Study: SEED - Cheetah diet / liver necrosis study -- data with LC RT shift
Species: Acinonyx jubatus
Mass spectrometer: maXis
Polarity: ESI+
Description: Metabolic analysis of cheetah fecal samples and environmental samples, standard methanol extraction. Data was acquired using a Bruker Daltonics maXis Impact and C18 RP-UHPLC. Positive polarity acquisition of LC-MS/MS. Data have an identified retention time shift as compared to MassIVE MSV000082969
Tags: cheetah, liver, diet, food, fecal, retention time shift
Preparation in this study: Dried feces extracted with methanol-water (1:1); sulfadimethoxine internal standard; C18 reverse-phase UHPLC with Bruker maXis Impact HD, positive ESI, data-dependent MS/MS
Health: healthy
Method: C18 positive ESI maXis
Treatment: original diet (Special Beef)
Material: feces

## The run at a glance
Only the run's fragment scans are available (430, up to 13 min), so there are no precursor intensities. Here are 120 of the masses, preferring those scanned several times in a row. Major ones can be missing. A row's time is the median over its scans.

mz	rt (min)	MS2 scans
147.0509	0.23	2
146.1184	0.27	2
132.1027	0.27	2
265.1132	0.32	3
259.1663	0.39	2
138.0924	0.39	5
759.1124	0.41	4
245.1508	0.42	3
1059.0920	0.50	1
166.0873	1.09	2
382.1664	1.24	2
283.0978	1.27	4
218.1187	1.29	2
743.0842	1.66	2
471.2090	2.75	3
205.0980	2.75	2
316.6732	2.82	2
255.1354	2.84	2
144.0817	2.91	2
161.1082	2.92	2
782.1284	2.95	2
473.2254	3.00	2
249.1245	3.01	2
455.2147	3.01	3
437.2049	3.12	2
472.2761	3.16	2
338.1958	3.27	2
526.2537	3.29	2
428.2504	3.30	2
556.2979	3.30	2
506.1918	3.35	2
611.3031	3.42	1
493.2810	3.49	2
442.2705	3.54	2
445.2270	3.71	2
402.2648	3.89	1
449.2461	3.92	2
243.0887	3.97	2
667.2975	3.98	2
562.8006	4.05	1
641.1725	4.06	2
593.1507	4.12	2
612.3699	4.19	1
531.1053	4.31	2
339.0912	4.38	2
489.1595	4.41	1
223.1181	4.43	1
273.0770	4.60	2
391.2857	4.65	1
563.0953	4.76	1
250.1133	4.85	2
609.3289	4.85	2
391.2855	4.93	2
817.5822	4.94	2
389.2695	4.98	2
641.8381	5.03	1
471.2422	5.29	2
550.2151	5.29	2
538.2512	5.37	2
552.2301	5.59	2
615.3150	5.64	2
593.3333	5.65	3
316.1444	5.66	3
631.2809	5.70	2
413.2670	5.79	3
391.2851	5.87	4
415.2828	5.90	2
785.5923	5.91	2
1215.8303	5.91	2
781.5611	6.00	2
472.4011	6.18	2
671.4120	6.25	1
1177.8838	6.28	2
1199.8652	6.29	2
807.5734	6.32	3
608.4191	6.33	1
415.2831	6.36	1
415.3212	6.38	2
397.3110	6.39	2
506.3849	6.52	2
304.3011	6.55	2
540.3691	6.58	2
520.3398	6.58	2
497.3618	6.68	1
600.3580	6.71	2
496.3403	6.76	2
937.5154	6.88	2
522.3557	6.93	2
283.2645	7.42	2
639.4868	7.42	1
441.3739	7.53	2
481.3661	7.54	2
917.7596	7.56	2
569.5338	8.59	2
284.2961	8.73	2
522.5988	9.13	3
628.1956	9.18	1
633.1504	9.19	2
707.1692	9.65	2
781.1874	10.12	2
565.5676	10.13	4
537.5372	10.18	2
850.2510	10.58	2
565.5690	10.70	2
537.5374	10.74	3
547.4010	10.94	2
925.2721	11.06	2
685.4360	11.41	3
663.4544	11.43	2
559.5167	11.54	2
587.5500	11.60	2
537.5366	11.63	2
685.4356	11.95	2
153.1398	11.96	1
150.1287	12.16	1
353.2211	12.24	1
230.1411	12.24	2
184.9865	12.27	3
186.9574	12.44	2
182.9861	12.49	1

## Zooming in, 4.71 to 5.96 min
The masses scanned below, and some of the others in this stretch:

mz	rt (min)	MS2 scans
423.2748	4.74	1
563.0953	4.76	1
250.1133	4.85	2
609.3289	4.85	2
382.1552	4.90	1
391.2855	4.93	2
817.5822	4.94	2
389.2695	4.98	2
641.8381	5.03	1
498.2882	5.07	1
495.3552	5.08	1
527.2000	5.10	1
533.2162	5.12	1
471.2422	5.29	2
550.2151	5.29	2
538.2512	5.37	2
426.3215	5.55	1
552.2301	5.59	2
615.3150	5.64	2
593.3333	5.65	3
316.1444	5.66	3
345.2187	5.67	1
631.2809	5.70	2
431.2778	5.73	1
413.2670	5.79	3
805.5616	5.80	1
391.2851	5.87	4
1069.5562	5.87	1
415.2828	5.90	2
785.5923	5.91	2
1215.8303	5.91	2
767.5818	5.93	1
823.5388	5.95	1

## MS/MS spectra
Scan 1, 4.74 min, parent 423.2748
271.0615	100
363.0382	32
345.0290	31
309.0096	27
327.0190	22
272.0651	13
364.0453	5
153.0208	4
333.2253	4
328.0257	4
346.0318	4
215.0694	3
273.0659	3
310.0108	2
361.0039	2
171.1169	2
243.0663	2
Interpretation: The ion is C24H39O6+. A better scan would help confirm this. Much of the strong signal is not assigned to this ion.

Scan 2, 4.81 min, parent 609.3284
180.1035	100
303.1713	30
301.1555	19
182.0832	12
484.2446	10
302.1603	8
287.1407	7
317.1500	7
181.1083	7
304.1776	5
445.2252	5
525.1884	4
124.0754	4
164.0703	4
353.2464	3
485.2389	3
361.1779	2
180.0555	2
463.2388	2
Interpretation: Ion C33H45N4O7+, likely [M+H]+ of C33H44N4O7; structure open. Likely class: Tetrapyrroles and derivatives.
Peak assignments: 180.1035 C10H14NO2+; 182.0832 C9H12NO3+; 287.1407 C16H19N2O3+; 301.1555 C17H21N2O3+; 303.1713 C17H23N2O3+; 484.2446 C26H34N3O6+

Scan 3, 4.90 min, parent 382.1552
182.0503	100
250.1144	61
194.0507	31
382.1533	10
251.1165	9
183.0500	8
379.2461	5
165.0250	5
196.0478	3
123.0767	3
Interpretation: Likely CSc1nc(NCC=C(C)C)c2ncn(C3OC(CO)C(O)C3O)c2n1 (C16H23N5O4S, [M+H]+). Likely class: Purine nucleosides.
Ranked candidates for C16H23N5O4S [M+H]+: CSc1nc(NCC=C(C)C)c2ncn(C3OC(CO)C(O)C3O)c2n1, p=0.77; other, p=0.23
Peak assignments: 183.0500 C9H11O2S+; 250.1144 C11H16N5S+ (*n1cnc2c(NCC=C(C)C)nc(SC)nc21); 382.1533 precursor

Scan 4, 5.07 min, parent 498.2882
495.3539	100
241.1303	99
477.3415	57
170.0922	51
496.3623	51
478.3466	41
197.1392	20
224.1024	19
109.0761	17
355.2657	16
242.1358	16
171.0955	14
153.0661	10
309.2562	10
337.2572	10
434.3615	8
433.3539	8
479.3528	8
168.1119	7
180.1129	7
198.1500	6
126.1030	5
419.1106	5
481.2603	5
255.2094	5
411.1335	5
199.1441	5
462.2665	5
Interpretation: Best ion formula, uncertain: C26H44NO6S+. Much of the strong signal is not assigned to this ion.

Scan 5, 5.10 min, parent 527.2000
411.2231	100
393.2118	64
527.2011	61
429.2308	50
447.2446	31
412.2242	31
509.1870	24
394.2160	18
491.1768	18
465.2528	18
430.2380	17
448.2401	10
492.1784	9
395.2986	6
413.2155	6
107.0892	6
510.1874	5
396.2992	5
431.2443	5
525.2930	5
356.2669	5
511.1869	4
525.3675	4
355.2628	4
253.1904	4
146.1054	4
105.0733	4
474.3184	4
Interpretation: Mass differences fit SO3 to 447.2446. Tentative formulas, best first: C25H37O8P2+, score 0.49.

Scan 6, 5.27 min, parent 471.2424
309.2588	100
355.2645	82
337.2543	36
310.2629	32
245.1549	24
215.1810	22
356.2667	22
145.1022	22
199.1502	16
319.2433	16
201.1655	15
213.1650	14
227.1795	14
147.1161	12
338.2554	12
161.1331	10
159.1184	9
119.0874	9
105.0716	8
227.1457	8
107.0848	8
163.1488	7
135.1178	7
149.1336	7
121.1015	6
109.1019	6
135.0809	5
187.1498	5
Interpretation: Ion C24H39O7S+, likely [M+H]+ of C24H38O7S; structure open. Likely class: Steroids and steroid derivatives.
Ranked candidates for C24H38O7S [M+H]+: CC(CCC(=O)O)C1CCC2C3CCC4CC(OS(=O)(=O)O)CCC4(C)C3CC(=O)C12C (in silico), p=0.13; other, p=0.87
Peak assignments: 105.0716 C8H9+; 109.1019 C8H13+; 119.0874 C9H11+; 121.1015 C9H13+; 135.0809 C9H11O+; 135.1178 C10H15+; 145.1022 C11H13+; 149.1336 C11H17+; 159.1184 C12H15+; 161.1331 C12H17+; 163.1488 C12H19+; 187.1498 C14H19+; 199.1502 C15H19+; 201.1655 C15H21+; 213.1650 C16H21+; 215.1810 C16H23+; 227.1457 C16H19O+; 227.1795 C17H23+; 245.1549 C16H21O2+; 309.2588 C23H33+

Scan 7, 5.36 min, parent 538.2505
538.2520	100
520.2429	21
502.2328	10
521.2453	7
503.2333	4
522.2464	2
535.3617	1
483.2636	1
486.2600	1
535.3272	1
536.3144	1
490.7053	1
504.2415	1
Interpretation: Best ion formula, uncertain: C30H34F2N3O4+. A better scan would help confirm this.
Ranked candidates for C30H33F2N3O4 [M+H]+: CC(C)(O)c1ccc(CN2CCC(c3ccc4ncc(C5CCC(=O)NC5=O)cc4c3F)C(C)(O)C2)cc1F, p=0.12; Cc1cccc(C(F)F)c1Oc1ccc(C(C)(C)O)cc1-c1cn(C)c(=O)c2[nH]c(C(=O)NC(C)(C)C)cc12, p=0.03; other, p=0.85
Peak assignments: 502.2328 C30H30F2N3O2+ loss of 2 H2O; 520.2429 C30H32F2N3O3+ loss of H2O; 538.2520 precursor

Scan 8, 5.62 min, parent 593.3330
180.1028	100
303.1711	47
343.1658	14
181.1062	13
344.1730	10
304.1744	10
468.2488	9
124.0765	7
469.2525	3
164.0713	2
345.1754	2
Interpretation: Tentatively Urobilinogen, CCC1=C(C)C(Cc2[nH]c(Cc3[nH]c(CC4NC(=O)C(C)=C4CC)c(C)c3CCC(=O)O)c(CCC(=O)O)c2C)NC1=O (C33H44N4O6, [M+H]+). Likely class: Tetrapyrroles and derivatives.
Ranked candidates for C33H44N4O6 [M+H]+: Urobilinogen, CCC1=C(C)C(Cc2[nH]c(Cc3[nH]c(CC4NC(=O)C(C)=C4CC)c(C)c3CCC(=O)O)c(CCC(=O)O)c2C)NC1=O, p=0.69; CCC1=C(C)C(Cc2[nH]c(Cc3[nH]c(CC4NC(=O)C(CC)=C4C)c(C)c3CCC(=O)O)c(CCC(=O)O)c2C)NC1=O, p=0.06; other, p=0.25
Peak assignments: 124.0765 C7H10NO+; 180.1028 C10H14NO2+; 303.1711 C17H23N2O3+; 468.2488 C26H34N3O5+

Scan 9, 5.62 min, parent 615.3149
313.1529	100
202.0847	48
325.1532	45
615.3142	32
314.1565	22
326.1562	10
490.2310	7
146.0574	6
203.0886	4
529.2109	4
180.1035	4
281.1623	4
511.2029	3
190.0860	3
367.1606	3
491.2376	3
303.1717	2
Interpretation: Comes out with scan 8, and together they fit one molecule, C33H44N4O6, as [M+H]+ there and [M+Na]+ here. Tentatively Urobilinogen, CCC1=C(C)C(Cc2[nH]c(Cc3[nH]c(CC4NC(=O)C(C)=C4CC)c(C)c3CCC(=O)O)c(CCC(=O)O)c2C)NC1=O (C33H44N4O6, [M+Na]+). Likely class: Tetrapyrroles and derivatives.
Ranked candidates for C33H44N4O6 [M+Na]+: Urobilinogen, CCC1=C(C)C(Cc2[nH]c(Cc3[nH]c(CC4NC(=O)C(C)=C4CC)c(C)c3CCC(=O)O)c(CCC(=O)O)c2C)NC1=O, p=0.55; CCC1=C(C)C(Cc2[nH]c(Cc3[nH]c(CC4NC(=O)C(CC)=C4C)c(C)c3CCC(=O)O)c(CCC(=O)O)c2C)NC1=O, p=0.16; other, p=0.29
Peak assignments: 490.2310 C26H33N3NaO5+; 529.2109 C27H30N4NaO6+ loss of C6H14; 615.3142 precursor

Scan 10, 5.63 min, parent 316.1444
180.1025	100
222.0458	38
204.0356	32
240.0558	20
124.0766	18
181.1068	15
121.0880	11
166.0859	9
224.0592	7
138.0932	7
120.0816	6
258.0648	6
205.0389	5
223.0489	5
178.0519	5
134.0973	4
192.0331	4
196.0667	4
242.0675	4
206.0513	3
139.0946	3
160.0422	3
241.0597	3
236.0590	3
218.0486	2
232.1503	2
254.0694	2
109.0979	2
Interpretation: Probably not a sample metabolite as such: calcium adduct ion, CaC13H26NO5+.

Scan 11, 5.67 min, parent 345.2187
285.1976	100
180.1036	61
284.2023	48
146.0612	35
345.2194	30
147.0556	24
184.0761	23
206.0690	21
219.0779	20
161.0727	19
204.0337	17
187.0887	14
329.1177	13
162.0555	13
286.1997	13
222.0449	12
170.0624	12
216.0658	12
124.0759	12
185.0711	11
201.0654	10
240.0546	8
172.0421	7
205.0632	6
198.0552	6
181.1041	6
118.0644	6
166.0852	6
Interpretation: Ion C20H29N2O3+, likely [M+H]+ of C20H28N2O3; structure open. A better scan would help confirm this.
Peak assignments: 124.0759 C7H10NO+; 146.0612 C9H8NO+; 147.0556 C8H7N2O+; 161.0727 C9H9N2O+; 162.0555 C9H8NO2+; 170.0624 C11H8NO+; 180.1036 C10H14NO2+; 184.0761 C12H10NO+; 185.0711 C11H9N2O+; 187.0887 C11H11N2O+; 201.0654 C11H9N2O2+; 205.0632 C10H9N2O3+; 216.0658 C12H10NO3+; 219.0779 C11H11N2O3+; 284.2023 C19H26NO+ loss of CH3NO2; 285.1976 C18H25N2O+ loss of C2H4O2; 345.2194 precursor

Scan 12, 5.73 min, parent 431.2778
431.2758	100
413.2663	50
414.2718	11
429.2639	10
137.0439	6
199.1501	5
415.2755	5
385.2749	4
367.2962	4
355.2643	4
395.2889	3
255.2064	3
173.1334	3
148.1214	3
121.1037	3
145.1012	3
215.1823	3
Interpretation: [M+Na]+ of C24H40O5; a weak lead is cholic acid, CC(CCC(=O)O)C1CCC2C3C(O)CC4CC(O)CCC4(C)C3CC(O)C12C or something close to it. Likely class: Steroids and steroid derivatives.
Ranked candidates for C24H40O5 [M+Na]+: cholic acid, CC(CCC(=O)O)C1CCC2C3C(O)CC4CC(O)CCC4(C)C3CC(O)C12C, p=0.22; 3a,7a,14a-(OH)3-5b-cholanic acid, CC(CCC(=O)O)C1CCC2(O)C3C(O)CC4CC(O)CCC4(C)C3CCC12C, p=0.13; avicholic acid, CC(CCC(=O)O)C1C(O)CC2C3C(O)CC4CC(O)CCC4(C)C3CCC21C, p=0.09; beta-Phocaecholate, CC(CC(O)C(=O)O)C1CCC2C3C(O)CC4CC(O)CCC4(C)C3CCC12C, p=0.09; 3alpha,12alpha,16alpha-Trihydroxy-5beta-cholan-24-oic Acid, CC(CCC(=O)O)C1C(O)CC2C3CCC4CC(O)CCC4(C)C3CC(O)C21C, p=0.08; other, p=0.39
Peak assignments: 145.1012 C11H13+; 173.1334 C13H17+; 199.1501 C15H19+; 215.1823 C16H23+; 385.2749 C23H38NaO3+ loss of CH2O2; 413.2663 C24H38NaO4+ loss of H2O; 431.2758 precursor

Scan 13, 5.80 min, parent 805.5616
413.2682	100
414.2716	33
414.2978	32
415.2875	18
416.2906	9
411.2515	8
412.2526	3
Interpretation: Ion C48H78NaO8+, likely [M+Na]+ of C48H78O8; structure open. Another ion of the same compound would help confirm this.
Peak assignments: 411.2515 C24H36NaO4+

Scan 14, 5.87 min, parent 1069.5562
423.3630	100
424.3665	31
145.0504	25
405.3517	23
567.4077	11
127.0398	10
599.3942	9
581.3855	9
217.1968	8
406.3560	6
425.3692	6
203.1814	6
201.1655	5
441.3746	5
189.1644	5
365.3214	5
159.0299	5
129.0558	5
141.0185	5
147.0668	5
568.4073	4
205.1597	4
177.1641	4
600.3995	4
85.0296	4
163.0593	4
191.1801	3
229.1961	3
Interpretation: Likely Soyasaponin bg, CC1=C(O)C(=O)CC(OC2CC(C)(C)CC3C4=CCC5C6(C)CCC(OC7OC(C(=O)O)C(O)C(O)C7OC7OC(CO)C(O)C(O)C7OC7OC(C)C(O)C(O)C7O)C(C)(CO)C6CCC5(C)C4(C)CCC23C)O1 or a close isomer (C54H84O21, [M+H]+).
Peak assignments: 85.0296 C4H5O2+; 127.0398 C6H7O3+; 129.0558 C6H9O3+; 141.0185 C6H5O4+; 145.0504 C6H9O4+; 147.0668 C6H11O4+; 159.0299 C6H7O5+; 177.1641 C13H21+; 189.1644 C14H21+; 201.1655 C15H21+; 203.1814 C15H23+; 205.1597 C14H21O+; 217.1968 C16H25+; 365.3214 C27H41+; 405.3517 C30H45+; 423.3630 C30H47O+; 441.3746 C30H49O2+; 599.3942 C36H55O7+

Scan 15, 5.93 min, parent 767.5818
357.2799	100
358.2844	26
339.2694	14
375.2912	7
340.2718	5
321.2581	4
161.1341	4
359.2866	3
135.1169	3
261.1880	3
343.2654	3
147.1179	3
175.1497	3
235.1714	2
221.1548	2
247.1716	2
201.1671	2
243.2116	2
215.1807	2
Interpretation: Ion C48H79O7+, likely [M+H]+ of C48H78O7; structure open. Likely class: Steroids and steroid derivatives.
Ranked candidates for C48H78O7 [M+H]+: CC(CCC(=O)OC1CCC2(C)C(C1)CC(O)C1C2CCC2(C)C(C(C)CCC(=O)O)CCC12)C1CCC2C3C(O)CC4CC(O)CCC4(C)C3CCC12C, p=0.12; CC(CCC(=O)OC1CCC2(C)C(CCC3C2CC(O)C2(C)C(C(C)CCC(=O)O)CCC32)C1)C1CCC2C3CCC4CC(O)CCC4(C)C3CC(O)C12C, p=0.08; CC(CCC(=O)O)C1CCC2C3C(O)CC4CC(OC(=O)CCC(C)C5CCC6C7CCC8CC(O)CCC8(C)C7CC(O)C56C)CCC4(C)C3CCC12C, p=0.03; CC(CCC(=O)OC1CCC2(C)C(C1)CC(O)C1C2CCC2(C)C(C(C)CCC(=O)O)CCC12)C1CCC2C3CC(O)C4CC(O)CCC4(C)C3CCC12C, p=0.03; CC(CCC(=O)OC1CC2CC(O)CCC2(C)C2CCC3(C)C(C(C)CCC(=O)O)CCC3C12)C1CCC2C3C(O)CC4CC(O)CCC4(C)C3CCC12C, p=0.03; other, p=0.71
Peak assignments: 339.2694 C24H35O+; 357.2799 C24H37O2+; 375.2912 C24H39O3+

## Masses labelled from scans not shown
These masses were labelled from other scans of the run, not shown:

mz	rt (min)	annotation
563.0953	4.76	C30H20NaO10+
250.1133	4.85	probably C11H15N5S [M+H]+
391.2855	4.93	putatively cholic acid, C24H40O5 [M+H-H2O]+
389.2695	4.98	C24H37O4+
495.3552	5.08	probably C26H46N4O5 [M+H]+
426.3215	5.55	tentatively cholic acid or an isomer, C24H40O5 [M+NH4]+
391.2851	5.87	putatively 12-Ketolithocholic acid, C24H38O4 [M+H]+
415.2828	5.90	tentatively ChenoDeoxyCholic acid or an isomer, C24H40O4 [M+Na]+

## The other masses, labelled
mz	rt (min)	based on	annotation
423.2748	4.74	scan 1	probably C24H39O6+ (the spectrum may be mixed)
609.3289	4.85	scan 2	probably C33H44N4O7 [M+H]+
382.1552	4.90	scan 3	likely CSc1nc(NCC=C(C)C)c2ncn(C3OC(CO)C(O)C3O)c2n1, C16H23N5O4S [M+H]+
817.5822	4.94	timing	probably [2M+H]+ of the molecule that gives 391.2855 (putatively cholic acid)
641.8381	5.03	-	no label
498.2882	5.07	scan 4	tentatively C26H44NO6S+ (the spectrum may be mixed)
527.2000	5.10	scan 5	no label
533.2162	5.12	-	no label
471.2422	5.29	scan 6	probably C24H38O7S [M+H]+
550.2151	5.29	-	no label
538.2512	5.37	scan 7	tentatively C30H34F2N3O4+
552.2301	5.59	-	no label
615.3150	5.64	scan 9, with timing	probably [M+Na]+ of the molecule that gives 593.3333 (tentatively Urobilinogen)
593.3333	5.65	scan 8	tentatively Urobilinogen, C33H44N4O6 [M+H]+
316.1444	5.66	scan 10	probably a calcium adduct ion
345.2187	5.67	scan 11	probably C20H28N2O3 [M+H]+
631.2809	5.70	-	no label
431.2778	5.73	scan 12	tentatively cholic acid or an isomer, C24H40O5 [M+Na]+
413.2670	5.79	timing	probably [M+Na]+ of the molecule that gives 391.2851 (putatively 12-Ketolithocholic acid)
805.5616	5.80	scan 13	probably C48H78O8 [M+Na]+
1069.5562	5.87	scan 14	likely Soyasaponin bg or an isomer, C54H84O21 [M+H]+
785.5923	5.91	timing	probably [2M+H]+ of the molecule that gives 415.2828 (tentatively ChenoDeoxyCholic acid or an isomer)
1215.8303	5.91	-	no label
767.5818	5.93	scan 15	probably C48H78O7 [M+H]+
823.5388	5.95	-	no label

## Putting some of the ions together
- At 4.93 min, 2 masses probably come from one molecule, putatively cholic acid (C24H40O5): 391.2855 [M+H-H2O]+ and 817.5822 [2M+H]+.
- At 5.65 min, 2 masses probably come from one molecule, tentatively Urobilinogen (C33H44N4O6): 593.3333 [M+H]+ and 615.3150 [M+Na]+.
- At 5.87 min, 2 masses probably come from one molecule, putatively 12-Ketolithocholic acid (C24H38O4): 391.2851 [M+H]+ and 413.2670 [M+Na]+.
- At 5.90 min, 2 masses probably come from one molecule, tentatively ChenoDeoxyCholic acid or an isomer (C24H40O4): 415.2828 [M+Na]+ and 785.5923 [2M+H]+.